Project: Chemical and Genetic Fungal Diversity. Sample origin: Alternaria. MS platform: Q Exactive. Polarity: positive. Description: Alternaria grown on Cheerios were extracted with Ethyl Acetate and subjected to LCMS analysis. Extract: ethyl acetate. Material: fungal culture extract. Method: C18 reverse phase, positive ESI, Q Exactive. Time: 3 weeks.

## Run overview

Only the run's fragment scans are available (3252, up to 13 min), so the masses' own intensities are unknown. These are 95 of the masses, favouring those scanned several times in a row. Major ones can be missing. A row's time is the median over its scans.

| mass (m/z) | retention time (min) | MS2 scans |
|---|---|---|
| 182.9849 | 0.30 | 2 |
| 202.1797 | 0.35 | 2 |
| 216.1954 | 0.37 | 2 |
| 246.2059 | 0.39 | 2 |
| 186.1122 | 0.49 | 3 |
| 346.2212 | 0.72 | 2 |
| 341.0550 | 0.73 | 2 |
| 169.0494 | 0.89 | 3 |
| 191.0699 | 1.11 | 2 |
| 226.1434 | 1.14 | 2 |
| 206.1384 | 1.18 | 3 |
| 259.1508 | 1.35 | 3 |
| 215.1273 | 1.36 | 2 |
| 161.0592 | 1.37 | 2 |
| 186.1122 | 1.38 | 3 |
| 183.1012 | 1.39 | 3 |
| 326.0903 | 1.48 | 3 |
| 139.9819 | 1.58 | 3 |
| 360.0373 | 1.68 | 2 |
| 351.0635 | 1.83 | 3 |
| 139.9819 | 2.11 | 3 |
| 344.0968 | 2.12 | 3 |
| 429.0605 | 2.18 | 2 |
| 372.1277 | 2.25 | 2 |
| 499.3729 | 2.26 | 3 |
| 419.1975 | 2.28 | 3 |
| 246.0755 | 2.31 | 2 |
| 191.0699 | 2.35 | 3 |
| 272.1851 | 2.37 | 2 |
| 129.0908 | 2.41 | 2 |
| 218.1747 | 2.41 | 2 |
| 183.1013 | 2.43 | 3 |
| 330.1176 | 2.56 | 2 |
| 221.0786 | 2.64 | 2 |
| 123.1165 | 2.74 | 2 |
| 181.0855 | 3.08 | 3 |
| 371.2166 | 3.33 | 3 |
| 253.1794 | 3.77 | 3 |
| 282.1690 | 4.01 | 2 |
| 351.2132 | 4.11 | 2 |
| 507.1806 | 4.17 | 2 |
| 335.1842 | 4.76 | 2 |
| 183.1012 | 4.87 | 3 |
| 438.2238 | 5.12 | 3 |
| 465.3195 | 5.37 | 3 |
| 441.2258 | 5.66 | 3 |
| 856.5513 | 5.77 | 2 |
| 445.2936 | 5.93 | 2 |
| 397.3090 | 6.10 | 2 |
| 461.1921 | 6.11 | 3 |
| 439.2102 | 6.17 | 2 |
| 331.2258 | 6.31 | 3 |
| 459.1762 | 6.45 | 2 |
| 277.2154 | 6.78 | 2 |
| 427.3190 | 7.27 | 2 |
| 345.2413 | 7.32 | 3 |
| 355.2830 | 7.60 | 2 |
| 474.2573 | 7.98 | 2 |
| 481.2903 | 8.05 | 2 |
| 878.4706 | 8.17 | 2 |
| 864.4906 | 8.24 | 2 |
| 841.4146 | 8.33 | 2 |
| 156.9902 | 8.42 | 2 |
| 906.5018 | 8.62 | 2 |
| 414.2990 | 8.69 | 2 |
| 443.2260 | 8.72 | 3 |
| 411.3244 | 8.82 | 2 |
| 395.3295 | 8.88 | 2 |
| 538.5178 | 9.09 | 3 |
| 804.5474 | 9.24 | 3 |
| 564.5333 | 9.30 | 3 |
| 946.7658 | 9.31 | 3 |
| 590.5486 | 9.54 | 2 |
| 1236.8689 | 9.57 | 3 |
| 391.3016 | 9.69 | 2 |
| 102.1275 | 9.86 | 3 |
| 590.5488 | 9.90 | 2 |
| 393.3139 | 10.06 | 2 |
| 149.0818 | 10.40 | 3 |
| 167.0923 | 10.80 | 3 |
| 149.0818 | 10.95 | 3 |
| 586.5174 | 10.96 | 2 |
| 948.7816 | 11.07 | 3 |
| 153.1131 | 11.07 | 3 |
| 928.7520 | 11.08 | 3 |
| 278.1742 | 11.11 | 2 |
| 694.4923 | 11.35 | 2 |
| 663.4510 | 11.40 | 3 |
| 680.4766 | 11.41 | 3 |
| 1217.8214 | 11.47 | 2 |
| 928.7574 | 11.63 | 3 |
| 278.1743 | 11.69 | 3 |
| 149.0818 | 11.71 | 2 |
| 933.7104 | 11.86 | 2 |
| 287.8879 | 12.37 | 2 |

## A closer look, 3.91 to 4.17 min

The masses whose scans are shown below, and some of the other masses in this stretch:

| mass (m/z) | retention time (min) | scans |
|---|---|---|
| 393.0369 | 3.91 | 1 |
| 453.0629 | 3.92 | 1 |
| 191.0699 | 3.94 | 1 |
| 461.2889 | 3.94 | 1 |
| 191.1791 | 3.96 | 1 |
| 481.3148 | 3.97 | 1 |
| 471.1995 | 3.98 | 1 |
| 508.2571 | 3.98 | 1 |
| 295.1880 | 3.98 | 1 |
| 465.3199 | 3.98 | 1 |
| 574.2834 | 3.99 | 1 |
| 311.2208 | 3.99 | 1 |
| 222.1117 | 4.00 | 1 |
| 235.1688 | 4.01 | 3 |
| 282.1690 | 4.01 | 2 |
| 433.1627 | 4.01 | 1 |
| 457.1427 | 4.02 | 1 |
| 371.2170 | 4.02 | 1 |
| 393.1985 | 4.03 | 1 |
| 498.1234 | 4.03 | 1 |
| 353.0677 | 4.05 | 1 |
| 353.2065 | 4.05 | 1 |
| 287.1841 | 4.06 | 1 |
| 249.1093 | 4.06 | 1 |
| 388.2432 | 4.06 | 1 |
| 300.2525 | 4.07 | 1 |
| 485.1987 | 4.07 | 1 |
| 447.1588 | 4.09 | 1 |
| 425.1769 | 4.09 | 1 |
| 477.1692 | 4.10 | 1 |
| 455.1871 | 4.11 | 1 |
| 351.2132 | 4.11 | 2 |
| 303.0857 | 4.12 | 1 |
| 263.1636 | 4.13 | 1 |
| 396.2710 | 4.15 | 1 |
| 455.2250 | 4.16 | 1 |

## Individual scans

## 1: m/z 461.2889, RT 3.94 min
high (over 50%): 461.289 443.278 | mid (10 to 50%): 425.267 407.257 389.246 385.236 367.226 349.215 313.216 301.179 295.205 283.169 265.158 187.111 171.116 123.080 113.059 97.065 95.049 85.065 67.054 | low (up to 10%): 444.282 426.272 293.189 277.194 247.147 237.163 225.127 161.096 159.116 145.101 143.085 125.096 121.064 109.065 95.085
The ion is C27H41O6+.
Annotated peaks: 461.289: C27H41O6+ precursor; 443.278: C27H39O5+ (loss of H2O); 425.267: C27H37O4+ (loss of 2 H2O); 407.257: C27H35O3+ (loss of 3 H2O); 389.246: C27H33O2+; 385.236: C24H33O4+ (loss of C3H8O2); 367.226: C24H31O3+; 349.215: C24H29O2+; 313.216: C21H29O2+ (loss of C6H12O4); 301.179: C19H25O3+ (loss of C8H16O3); 295.205: C21H27O+ (loss of C6H14O5); 283.169: C19H23O2+ (loss of C8H18O4); 247.147: C19H19+; 237.163: C18H21+; 225.127: C16H17O+; 187.111: C13H15O+; 171.116: C13H15+; 161.096: C11H13O+; 159.116: C12H15+; 145.101: C11H13+; 143.085: C11H11+; 125.096: C8H13O+; 123.080: C8H11O+; 121.064: C8H9O+; 113.059: C6H9O2+; 109.065: C7H9O+; 97.065: C6H9O+; 95.085: C7H11+; 95.049: C6H7O+; 85.065: C5H9O+; 67.054: C5H7+

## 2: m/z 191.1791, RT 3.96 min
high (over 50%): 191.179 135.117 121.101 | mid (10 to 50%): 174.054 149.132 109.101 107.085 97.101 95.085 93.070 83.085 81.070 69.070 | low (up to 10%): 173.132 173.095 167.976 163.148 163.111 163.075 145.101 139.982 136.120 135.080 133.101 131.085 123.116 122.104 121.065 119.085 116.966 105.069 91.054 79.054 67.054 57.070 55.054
The ion is C14H23+.
Annotated peaks: 191.179: C14H23+ precursor; 163.148: C12H19+ (loss of C2H4); 149.132: C11H17+ (loss of C3H6); 135.117: C10H15+ (loss of C4H8); 133.101: C10H13+ (loss of C4H10); 123.116: C9H15+ (loss of C5H8); 119.085: C9H11+ (loss of C5H12); 109.101: C8H13+ (loss of C6H10); 107.085: C8H11+ (loss of C6H12); 105.069: C8H9+ (loss of C6H14); 97.101: C7H13+ (loss of C7H10); 95.085: C7H11+ (loss of C7H12); 93.070: C7H9+ (loss of C7H14); 91.054: C7H7+ (loss of C7H16); 83.085: C6H11+ (loss of C8H12); 81.070: C6H9+ (loss of C8H14); 79.054: C6H7+ (loss of C8H16); 69.070: C5H9+ (loss of C9H14); 67.054: C5H7+ (loss of C9H16); 57.070: C4H9+ (loss of C10H14); 55.054: C4H7+ (loss of C10H16)

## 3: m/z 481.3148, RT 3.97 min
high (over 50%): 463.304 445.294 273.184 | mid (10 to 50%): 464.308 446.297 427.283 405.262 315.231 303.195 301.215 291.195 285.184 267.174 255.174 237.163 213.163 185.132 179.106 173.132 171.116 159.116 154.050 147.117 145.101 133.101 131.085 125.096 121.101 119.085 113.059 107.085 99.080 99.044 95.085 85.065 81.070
The ion is C27H45O7+.
Annotated peaks: 463.304: C27H43O6+ (loss of H2O); 445.294: C27H41O5+ (loss of 2 H2O); 427.283: C27H39O4+ (loss of 3 H2O); 405.262: C24H37O5+ (loss of C3H8O2); 315.231: C21H31O2+ (loss of C6H14O5); 303.195: C19H27O3+ (loss of C8H18O4); 301.215: C20H29O2+ (loss of C7H16O5); 291.195: C18H27O3+ (loss of C9H18O4); 273.184: C18H25O2+; 255.174: C18H23O+; 237.163: C18H21+; 213.163: C16H21+; 185.132: C14H17+; 179.106: C11H15O2+; 173.132: C13H17+; 171.116: C13H15+; 159.116: C12H15+; 147.117: C11H15+; 145.101: C11H13+; 133.101: C10H13+; 131.085: C10H11+; 125.096: C8H13O+; 119.085: C9H11+; 113.059: C6H9O2+; 107.085: C8H11+; 99.080: C6H11O+; 99.044: C5H7O2+; 95.085: C7H11+; 85.065: C5H9O+; 81.070: C6H9+

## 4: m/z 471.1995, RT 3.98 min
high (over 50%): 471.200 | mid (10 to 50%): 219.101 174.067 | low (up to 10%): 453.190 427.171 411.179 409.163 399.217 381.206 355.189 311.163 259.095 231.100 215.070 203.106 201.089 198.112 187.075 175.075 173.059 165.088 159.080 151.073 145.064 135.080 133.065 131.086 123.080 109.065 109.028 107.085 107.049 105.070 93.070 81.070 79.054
The ion is C26H31O8+.
Annotated peaks: 471.200: C26H31O8+ precursor; 453.190: C26H29O7+ (loss of H2O); 411.179: C24H27O6+ (loss of C2H4O2); 409.163: C24H25O6+ (loss of C2H6O2); 399.217: C24H31O5+ (loss of C2O3); 381.206: C24H29O4+ (loss of C2H2O4); 355.189: C22H27O4+ (loss of C4H4O4); 311.163: C20H23O3+ (loss of C6H8O5); 259.095: C15H15O4+; 231.100: C14H15O3+; 219.101: C13H15O3+; 215.070: C13H11O3+; 203.106: C13H15O2+; 187.075: C12H11O2+; 175.075: C11H11O2+; 174.067: C11H10O2+•; 173.059: C11H9O2+; 159.080: C11H11O+; 145.064: C10H9O+; 135.080: C9H11O+; 133.065: C9H9O+; 131.086: C10H11+; 123.080: C8H11O+; 109.065: C7H9O+; 109.028: C6H5O2+; 107.085: C8H11+; 107.049: C7H7O+; 105.070: C8H9+; 93.070: C7H9+; 81.070: C6H9+; 79.054: C6H7+

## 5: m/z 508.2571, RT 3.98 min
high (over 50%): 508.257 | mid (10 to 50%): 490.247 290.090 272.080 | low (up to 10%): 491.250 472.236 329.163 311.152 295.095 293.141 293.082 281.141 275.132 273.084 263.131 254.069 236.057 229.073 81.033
Losses from the precursor: H2O to 490.247, 2 H2O to 472.236. Formula: undetermined. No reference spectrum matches.

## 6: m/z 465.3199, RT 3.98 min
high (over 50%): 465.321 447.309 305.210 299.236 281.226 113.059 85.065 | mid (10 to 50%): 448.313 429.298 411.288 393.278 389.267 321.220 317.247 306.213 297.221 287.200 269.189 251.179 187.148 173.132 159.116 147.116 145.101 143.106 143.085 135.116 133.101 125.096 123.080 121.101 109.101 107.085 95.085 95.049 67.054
The ion is C27H45O6+. Likely class: Steroids and steroid derivatives.
Annotated peaks: 465.321: C27H45O6+ precursor; 447.309: C27H43O5+ (loss of H2O); 429.298: C27H41O4+ (loss of 2 H2O); 411.288: C27H39O3+ (loss of 3 H2O); 393.278: C27H37O2+; 389.267: C24H37O4+ (loss of C3H8O2); 317.247: C21H33O2+ (loss of C6H12O4); 305.210: C19H29O3+ (loss of C8H16O3); 299.236: C21H31O+ (loss of C6H14O5); 287.200: C19H27O2+ (loss of C8H18O4); 251.179: C19H23+; 187.148: C14H19+; 173.132: C13H17+; 159.116: C12H15+; 147.116: C11H15+; 145.101: C11H13+; 143.106: C8H15O2+; 143.085: C11H11+; 135.116: C10H15+; 133.101: C10H13+; 125.096: C8H13O+; 123.080: C8H11O+; 113.059: C6H9O2+; 109.101: C8H13+; 107.085: C8H11+; 95.085: C7H11+; 95.049: C6H7O+; 85.065: C5H9O+; 67.054: C5H7+

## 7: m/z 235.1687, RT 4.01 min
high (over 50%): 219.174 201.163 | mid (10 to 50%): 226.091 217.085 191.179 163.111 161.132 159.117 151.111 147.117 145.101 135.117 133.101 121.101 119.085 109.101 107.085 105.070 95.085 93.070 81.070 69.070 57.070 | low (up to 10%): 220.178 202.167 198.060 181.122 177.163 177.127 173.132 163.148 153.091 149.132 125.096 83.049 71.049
The ion is C15H23O2+.
Annotated peaks: 191.179: C14H23+ (loss of CO2); 181.122: C11H17O2+ (loss of C4H6); 177.163: C13H21+ (loss of C2H2O2); 177.127: C12H17O+ (loss of C3H6O); 173.132: C13H17+ (loss of C2H6O2); 163.148: C12H19+ (loss of C3H4O2); 163.111: C11H15O+ (loss of C4H8O); 161.132: C12H17+ (loss of C3H6O2); 159.117: C12H15+ (loss of C3H8O2); 153.091: C9H13O2+ (loss of C6H10); 151.111: C10H15O+ (loss of C5H8O); 149.132: C11H17+ (loss of C4H6O2); 147.117: C11H15+ (loss of C4H8O2); 145.101: C11H13+ (loss of C4H10O2); 135.117: C10H15+ (loss of C5H8O2); 133.101: C10H13+ (loss of C5H10O2); 125.096: C8H13O+ (loss of C7H10O); 119.085: C9H11+ (loss of C6H12O2); 109.101: C8H13+ (loss of C7H10O2); 107.085: C8H11+ (loss of C7H12O2); 105.070: C8H9+ (loss of C7H14O2); 95.085: C7H11+ (loss of C8H12O2); 93.070: C7H9+ (loss of C8H14O2); 83.049: C5H7O+ (loss of C10H16O); 81.070: C6H9+ (loss of C9H14O2); 71.049: C4H7O+ (loss of C11H16O); 69.070: C5H9+ (loss of C10H14O2); 57.070: C4H9+ (loss of C11H14O2)

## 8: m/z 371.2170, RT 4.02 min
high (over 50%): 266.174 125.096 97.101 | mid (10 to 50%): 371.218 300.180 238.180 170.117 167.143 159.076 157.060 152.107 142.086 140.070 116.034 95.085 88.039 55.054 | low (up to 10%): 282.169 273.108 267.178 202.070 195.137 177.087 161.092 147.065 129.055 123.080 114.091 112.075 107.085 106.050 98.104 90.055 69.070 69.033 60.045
Tentative composition C18H31N2O6+. Another ion of the same compound would help confirm this.
Annotated peaks: 371.218: C18H31N2O6+ precursor; 300.180: C15H26NO5+ (loss of C3H5NO); 273.108: C11H17N2O6+ (loss of C7H14); 266.174: C15H24NO3+ (loss of C3H7NO3); 238.180: C14H24NO2+ (loss of C4H7NO4); 202.070: C8H12NO5+ (loss of C10H19NO); 195.137: C12H19O2+ (loss of C6H12N2O4); 177.087: C6H13N2O4+ (loss of C12H18O2); 170.117: C9H16NO2+; 167.143: C11H19O+; 159.076: C6H11N2O3+; 157.060: C6H9N2O3+; 152.107: C9H14NO+; 147.065: C6H11O4+; 142.086: C7H12NO2+; 140.070: C7H10NO2+; 129.055: C6H9O3+; 125.096: C8H13O+; 123.080: C8H11O+; 116.034: C4H6NO3+; 114.091: C6H12NO+; 112.075: C6H10NO+; 107.085: C8H11+; 106.050: C3H8NO3+; 97.101: C7H13+; 95.085: C7H11+; 90.055: C3H8NO2+; 88.039: C3H6NO2+; 69.070: C5H9+; 69.033: C4H5O+; 60.045: C2H6NO+; 55.054: C4H7+

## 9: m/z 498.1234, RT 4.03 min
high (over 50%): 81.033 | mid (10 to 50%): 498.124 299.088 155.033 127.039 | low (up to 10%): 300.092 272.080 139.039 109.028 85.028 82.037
Fragments with one fitting formula: 155.033 C7H7O4+, 127.039 C6H7O3+, 109.028 C6H5O2+, 81.033 C5H5O+. Formula: undetermined. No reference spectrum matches.

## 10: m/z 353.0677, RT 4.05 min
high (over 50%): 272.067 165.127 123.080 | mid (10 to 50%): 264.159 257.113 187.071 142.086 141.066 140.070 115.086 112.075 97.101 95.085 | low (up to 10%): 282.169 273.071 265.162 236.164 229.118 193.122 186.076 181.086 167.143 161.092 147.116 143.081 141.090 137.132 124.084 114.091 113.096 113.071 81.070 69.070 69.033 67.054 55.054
Fragments with one fitting formula: 142.086 C7H12NO2+, 141.066 C6H9N2O2+, 140.070 C7H10NO2+, 123.080 C8H11O+, 115.086 C5H11N2O+, 113.071 C5H9N2O+, 112.075 C6H10NO+, 97.101 C7H13+, 95.085 C7H11+, 55.054 C4H7+. Formula: undetermined. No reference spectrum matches.

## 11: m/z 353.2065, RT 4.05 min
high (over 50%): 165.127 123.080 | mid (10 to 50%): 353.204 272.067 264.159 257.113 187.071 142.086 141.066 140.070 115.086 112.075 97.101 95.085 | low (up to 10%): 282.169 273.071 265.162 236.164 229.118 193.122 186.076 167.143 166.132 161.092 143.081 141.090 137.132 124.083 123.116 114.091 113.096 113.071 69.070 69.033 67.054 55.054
The ion is C18H29N2O5+.
Annotated peaks: 353.204: C18H29N2O5+ precursor; 282.169: C15H24NO4+ (loss of C3H5NO); 264.159: C15H22NO3+ (loss of C3H7NO2); 257.113: C11H17N2O5+ (loss of C7H12); 229.118: C10H17N2O4+ (loss of C8H12O); 187.071: C7H11N2O4+ (loss of C11H18O); 186.076: C8H12NO4+ (loss of C10H17NO); 167.143: C11H19O+ (loss of C7H10N2O4); 165.127: C11H17O+ (loss of C7H12N2O4); 161.092: C6H13N2O3+ (loss of C12H16O2); 143.081: C6H11N2O2+; 142.086: C7H12NO2+; 141.090: C8H13O2+; 141.066: C6H9N2O2+; 140.070: C7H10NO2+; 137.132: C10H17+; 123.080: C8H11O+; 115.086: C5H11N2O+; 113.071: C5H9N2O+; 112.075: C6H10NO+; 97.101: C7H13+; 95.085: C7H11+; 69.070: C5H9+; 69.033: C4H5O+; 55.054: C4H7+

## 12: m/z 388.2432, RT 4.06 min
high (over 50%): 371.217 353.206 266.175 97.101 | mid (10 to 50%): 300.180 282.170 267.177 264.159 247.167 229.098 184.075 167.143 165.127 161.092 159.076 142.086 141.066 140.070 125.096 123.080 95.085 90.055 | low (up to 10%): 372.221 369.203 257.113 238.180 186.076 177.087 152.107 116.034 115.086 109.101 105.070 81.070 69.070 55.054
Formula C18H33N3O6 ([M+H]+), rings plus double bonds: 4. No structure assigned.
Annotated peaks: 371.217: C18H31N2O6+ (loss of NH3); 353.206: C18H29N2O5+ (loss of H2O + NH3); 300.180: C15H26NO5+ (loss of C3H8N2O); 282.170: C15H24NO4+ (loss of C3H10N2O2); 266.175: C15H24NO3+ (loss of C3H10N2O3); 264.159: C15H22NO3+; 257.113: C11H17N2O5+ (loss of C7H17NO); 238.180: C14H24NO2+ (loss of C4H10N2O4); 186.076: C8H12NO4+; 184.075: C12H10NO+; 177.087: C6H13N2O4+; 167.143: C11H19O+; 165.127: C11H17O+; 161.092: C6H13N2O3+; 159.076: C6H11N2O3+; 152.107: C9H14NO+; 142.086: C7H12NO2+; 141.066: C6H9N2O2+; 140.070: C7H10NO2+; 125.096: C8H13O+; 123.080: C8H11O+; 116.034: C4H6NO3+; 115.086: C5H11N2O+; 109.101: C8H13+; 105.070: C8H9+; 97.101: C7H13+; 95.085: C7H11+; 90.055: C3H8NO2+; 81.070: C6H9+; 69.070: C5H9+; 55.054: C4H7+

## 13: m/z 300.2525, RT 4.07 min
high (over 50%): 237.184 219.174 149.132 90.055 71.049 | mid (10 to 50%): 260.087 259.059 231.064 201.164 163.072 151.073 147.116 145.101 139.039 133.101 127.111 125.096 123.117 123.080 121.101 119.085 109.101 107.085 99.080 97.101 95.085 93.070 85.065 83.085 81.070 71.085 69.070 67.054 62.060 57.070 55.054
Tentative formulas, best first: C17H34NO3+, score 0.88. The first would be C17H33NO3 as [M+H]+. Assuming C17H34NO3+: fragment formulas: 237.184 C15H25O2+, 219.174 C15H23O+, 201.164 C15H21+, 149.132 C11H17+, 147.116 C11H15+, 145.101 C11H13+, 133.101 C10H13+, 127.111 C8H15O+, 125.096 C8H13O+, 123.117 C9H15+, 123.080 C8H11O+, 119.085 C9H11+, 109.101 C8H13+, 107.085 C8H11+, 99.080 C6H11O+, 97.101 C7H13+, 95.085 C7H11+, 93.070 C7H9+, 90.055 C3H8NO2+, 85.065 C5H9O+, 83.085 C6H11+, 81.070 C6H9+, 71.085 C5H11+, 71.049 C4H7O+, 69.070 C5H9+, 67.054 C5H7+, 62.060 C2H8NO+, 57.070 C4H9+, 55.054 C4H7+. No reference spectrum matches.

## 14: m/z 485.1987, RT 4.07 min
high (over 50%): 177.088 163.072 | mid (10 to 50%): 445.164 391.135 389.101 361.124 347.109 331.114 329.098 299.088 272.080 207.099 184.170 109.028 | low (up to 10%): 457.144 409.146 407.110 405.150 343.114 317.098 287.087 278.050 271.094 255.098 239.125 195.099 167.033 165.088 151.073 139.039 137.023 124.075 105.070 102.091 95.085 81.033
Fragments with one fitting formula: 124.075 C7H10NO+, 109.028 C6H5O2+, 95.085 C7H11+, 81.033 C5H5O+. Formula: undetermined. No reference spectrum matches.

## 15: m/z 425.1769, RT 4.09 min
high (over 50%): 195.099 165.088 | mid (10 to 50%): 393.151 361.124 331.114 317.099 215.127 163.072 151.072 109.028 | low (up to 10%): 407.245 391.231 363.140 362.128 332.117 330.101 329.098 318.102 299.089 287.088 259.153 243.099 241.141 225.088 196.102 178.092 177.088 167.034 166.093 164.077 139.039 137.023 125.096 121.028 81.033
Losses from the precursor: CH4O to 393.151. Fragments with one fitting formula: 109.028 C6H5O2+. Formula: undetermined. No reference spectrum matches.

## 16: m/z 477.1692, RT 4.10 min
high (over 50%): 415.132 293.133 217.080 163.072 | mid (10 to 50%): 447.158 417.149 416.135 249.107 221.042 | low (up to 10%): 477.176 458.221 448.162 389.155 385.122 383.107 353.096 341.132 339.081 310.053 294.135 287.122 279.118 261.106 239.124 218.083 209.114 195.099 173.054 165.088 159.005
Losses from the precursor: CH2O to 447.158, C2H4O2 to 417.149. Formula: undetermined. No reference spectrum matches.

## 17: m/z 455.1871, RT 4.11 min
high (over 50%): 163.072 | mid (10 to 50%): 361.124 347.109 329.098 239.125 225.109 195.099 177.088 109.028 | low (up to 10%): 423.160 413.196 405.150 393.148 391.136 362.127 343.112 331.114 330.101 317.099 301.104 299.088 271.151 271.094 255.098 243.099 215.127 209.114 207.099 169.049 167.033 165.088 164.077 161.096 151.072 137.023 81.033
Fragments with one fitting formula: 109.028 C6H5O2+. Formula: undetermined. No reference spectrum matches.

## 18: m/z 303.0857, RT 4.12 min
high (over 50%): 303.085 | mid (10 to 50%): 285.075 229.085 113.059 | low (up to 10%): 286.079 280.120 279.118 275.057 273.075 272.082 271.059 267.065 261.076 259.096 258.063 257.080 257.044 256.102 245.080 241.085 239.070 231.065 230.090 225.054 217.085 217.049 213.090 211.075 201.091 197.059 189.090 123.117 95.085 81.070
C16H15O6+; most likely C16H14O6 as [M+H]+. No structure assigned.
Annotated peaks: 303.085: C16H15O6+ precursor; 285.075: C16H13O5+ (loss of H2O); 273.075: C15H13O5+ (loss of CH2O); 267.065: C16H11O4+ (loss of 2 H2O); 261.076: C14H13O5+ (loss of C2H2O); 259.096: C15H15O4+ (loss of CO2); 257.080: C15H13O4+ (loss of CH2O2); 257.044: C14H9O5+ (loss of C2H6O); 241.085: C15H13O3+ (loss of CH2O3); 231.065: C13H11O4+ (loss of C3H4O2); 229.085: C14H13O3+ (loss of C2H2O3); 213.090: C14H13O2+ (loss of C2H2O4); 113.059: C6H9O2+ (loss of C10H6O4)

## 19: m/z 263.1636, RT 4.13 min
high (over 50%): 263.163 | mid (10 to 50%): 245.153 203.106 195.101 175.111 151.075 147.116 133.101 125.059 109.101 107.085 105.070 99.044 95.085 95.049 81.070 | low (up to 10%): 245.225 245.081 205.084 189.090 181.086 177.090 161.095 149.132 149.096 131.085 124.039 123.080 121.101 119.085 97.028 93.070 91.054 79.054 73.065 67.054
The ion is C16H23O3+.
Candidates for C16H24O4 [M+H-H2O]+, with the chance of each: CC1CCCC=CC2CC(O)CC2C(O)C=CC(=O)O1 28%; something else 72%
Annotated peaks: 263.163: C16H23O3+ precursor; 245.153: C16H21O2+ (loss of H2O); 203.106: C13H15O2+ (loss of C3H8O); 195.101: C11H15O3+ (loss of C5H8); 189.090: C12H13O2+ (loss of C4H10O); 181.086: C10H13O3+ (loss of C6H10); 177.090: C11H13O2+ (loss of C5H10O); 175.111: C12H15O+ (loss of C4H8O2); 161.095: C11H13O+ (loss of C5H10O2); 151.075: C9H11O2+ (loss of C7H12O); 149.132: C11H17+ (loss of C5H6O3); 149.096: C10H13O+ (loss of C6H10O2); 147.116: C11H15+ (loss of C5H8O3); 133.101: C10H13+ (loss of C6H10O3); 131.085: C10H11+ (loss of C6H12O3); 125.059: C7H9O2+ (loss of C9H14O); 123.080: C8H11O+ (loss of C8H12O2); 119.085: C9H11+ (loss of C7H12O3); 109.101: C8H13+ (loss of C8H10O3); 107.085: C8H11+ (loss of C8H12O3); 105.070: C8H9+ (loss of C8H14O3); 99.044: C5H7O2+ (loss of C11H16O); 97.028: C5H5O2+ (loss of C11H18O); 95.085: C7H11+ (loss of C9H12O3); 95.049: C6H7O+ (loss of C10H16O2); 93.070: C7H9+ (loss of C9H14O3); 91.054: C7H7+ (loss of C9H16O3); 81.070: C6H9+ (loss of C10H14O3); 79.054: C6H7+ (loss of C10H16O3); 73.065: C4H9O+ (loss of C12H14O2); 67.054: C5H7+ (loss of C11H16O3)

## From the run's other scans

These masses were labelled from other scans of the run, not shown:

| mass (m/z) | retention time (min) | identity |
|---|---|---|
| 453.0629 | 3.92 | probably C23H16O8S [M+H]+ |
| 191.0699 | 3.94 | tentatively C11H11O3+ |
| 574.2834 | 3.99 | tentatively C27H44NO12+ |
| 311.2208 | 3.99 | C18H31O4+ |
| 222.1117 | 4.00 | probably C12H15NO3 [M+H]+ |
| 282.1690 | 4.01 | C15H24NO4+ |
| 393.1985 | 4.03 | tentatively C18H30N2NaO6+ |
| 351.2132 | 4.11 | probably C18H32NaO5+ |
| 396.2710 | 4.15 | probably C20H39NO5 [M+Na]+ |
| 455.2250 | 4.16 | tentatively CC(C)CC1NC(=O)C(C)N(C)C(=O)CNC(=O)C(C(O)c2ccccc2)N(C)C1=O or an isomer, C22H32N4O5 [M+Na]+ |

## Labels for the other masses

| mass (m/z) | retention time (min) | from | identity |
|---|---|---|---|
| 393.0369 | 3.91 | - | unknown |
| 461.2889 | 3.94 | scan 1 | C27H41O6+ |
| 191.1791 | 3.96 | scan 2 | C14H23+ |
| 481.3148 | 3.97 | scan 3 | C27H45O7+ |
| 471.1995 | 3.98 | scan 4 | C26H31O8+ |
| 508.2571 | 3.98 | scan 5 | unknown |
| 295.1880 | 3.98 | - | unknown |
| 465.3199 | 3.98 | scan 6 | C27H45O6+ |
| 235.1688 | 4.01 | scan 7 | C15H23O2+ |
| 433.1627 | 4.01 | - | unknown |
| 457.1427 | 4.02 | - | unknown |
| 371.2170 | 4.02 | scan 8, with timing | probably [M+H-NH3]+ of the molecule that gives 388.2432 (C18H33N3O6) |
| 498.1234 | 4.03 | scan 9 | unknown |
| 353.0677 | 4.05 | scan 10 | unknown |
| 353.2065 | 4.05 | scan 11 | C18H29N2O5+ |
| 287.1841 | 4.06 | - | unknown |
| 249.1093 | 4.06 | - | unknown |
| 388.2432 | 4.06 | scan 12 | probably C18H33N3O6 [M+H]+ |
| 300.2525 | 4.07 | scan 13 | unknown |
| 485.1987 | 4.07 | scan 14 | unknown |
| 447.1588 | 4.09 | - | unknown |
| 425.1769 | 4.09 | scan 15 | unknown |
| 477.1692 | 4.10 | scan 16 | unknown |
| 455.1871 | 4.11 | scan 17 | unknown |
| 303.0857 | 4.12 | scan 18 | probably C16H14O6 [M+H]+ |
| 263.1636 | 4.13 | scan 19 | C16H23O3+ |

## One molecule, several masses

- At 4.06 min, 2 masses probably come from one molecule, C18H33N3O6: 388.2432 [M+H]+ and 371.2170 [M+H-NH3]+.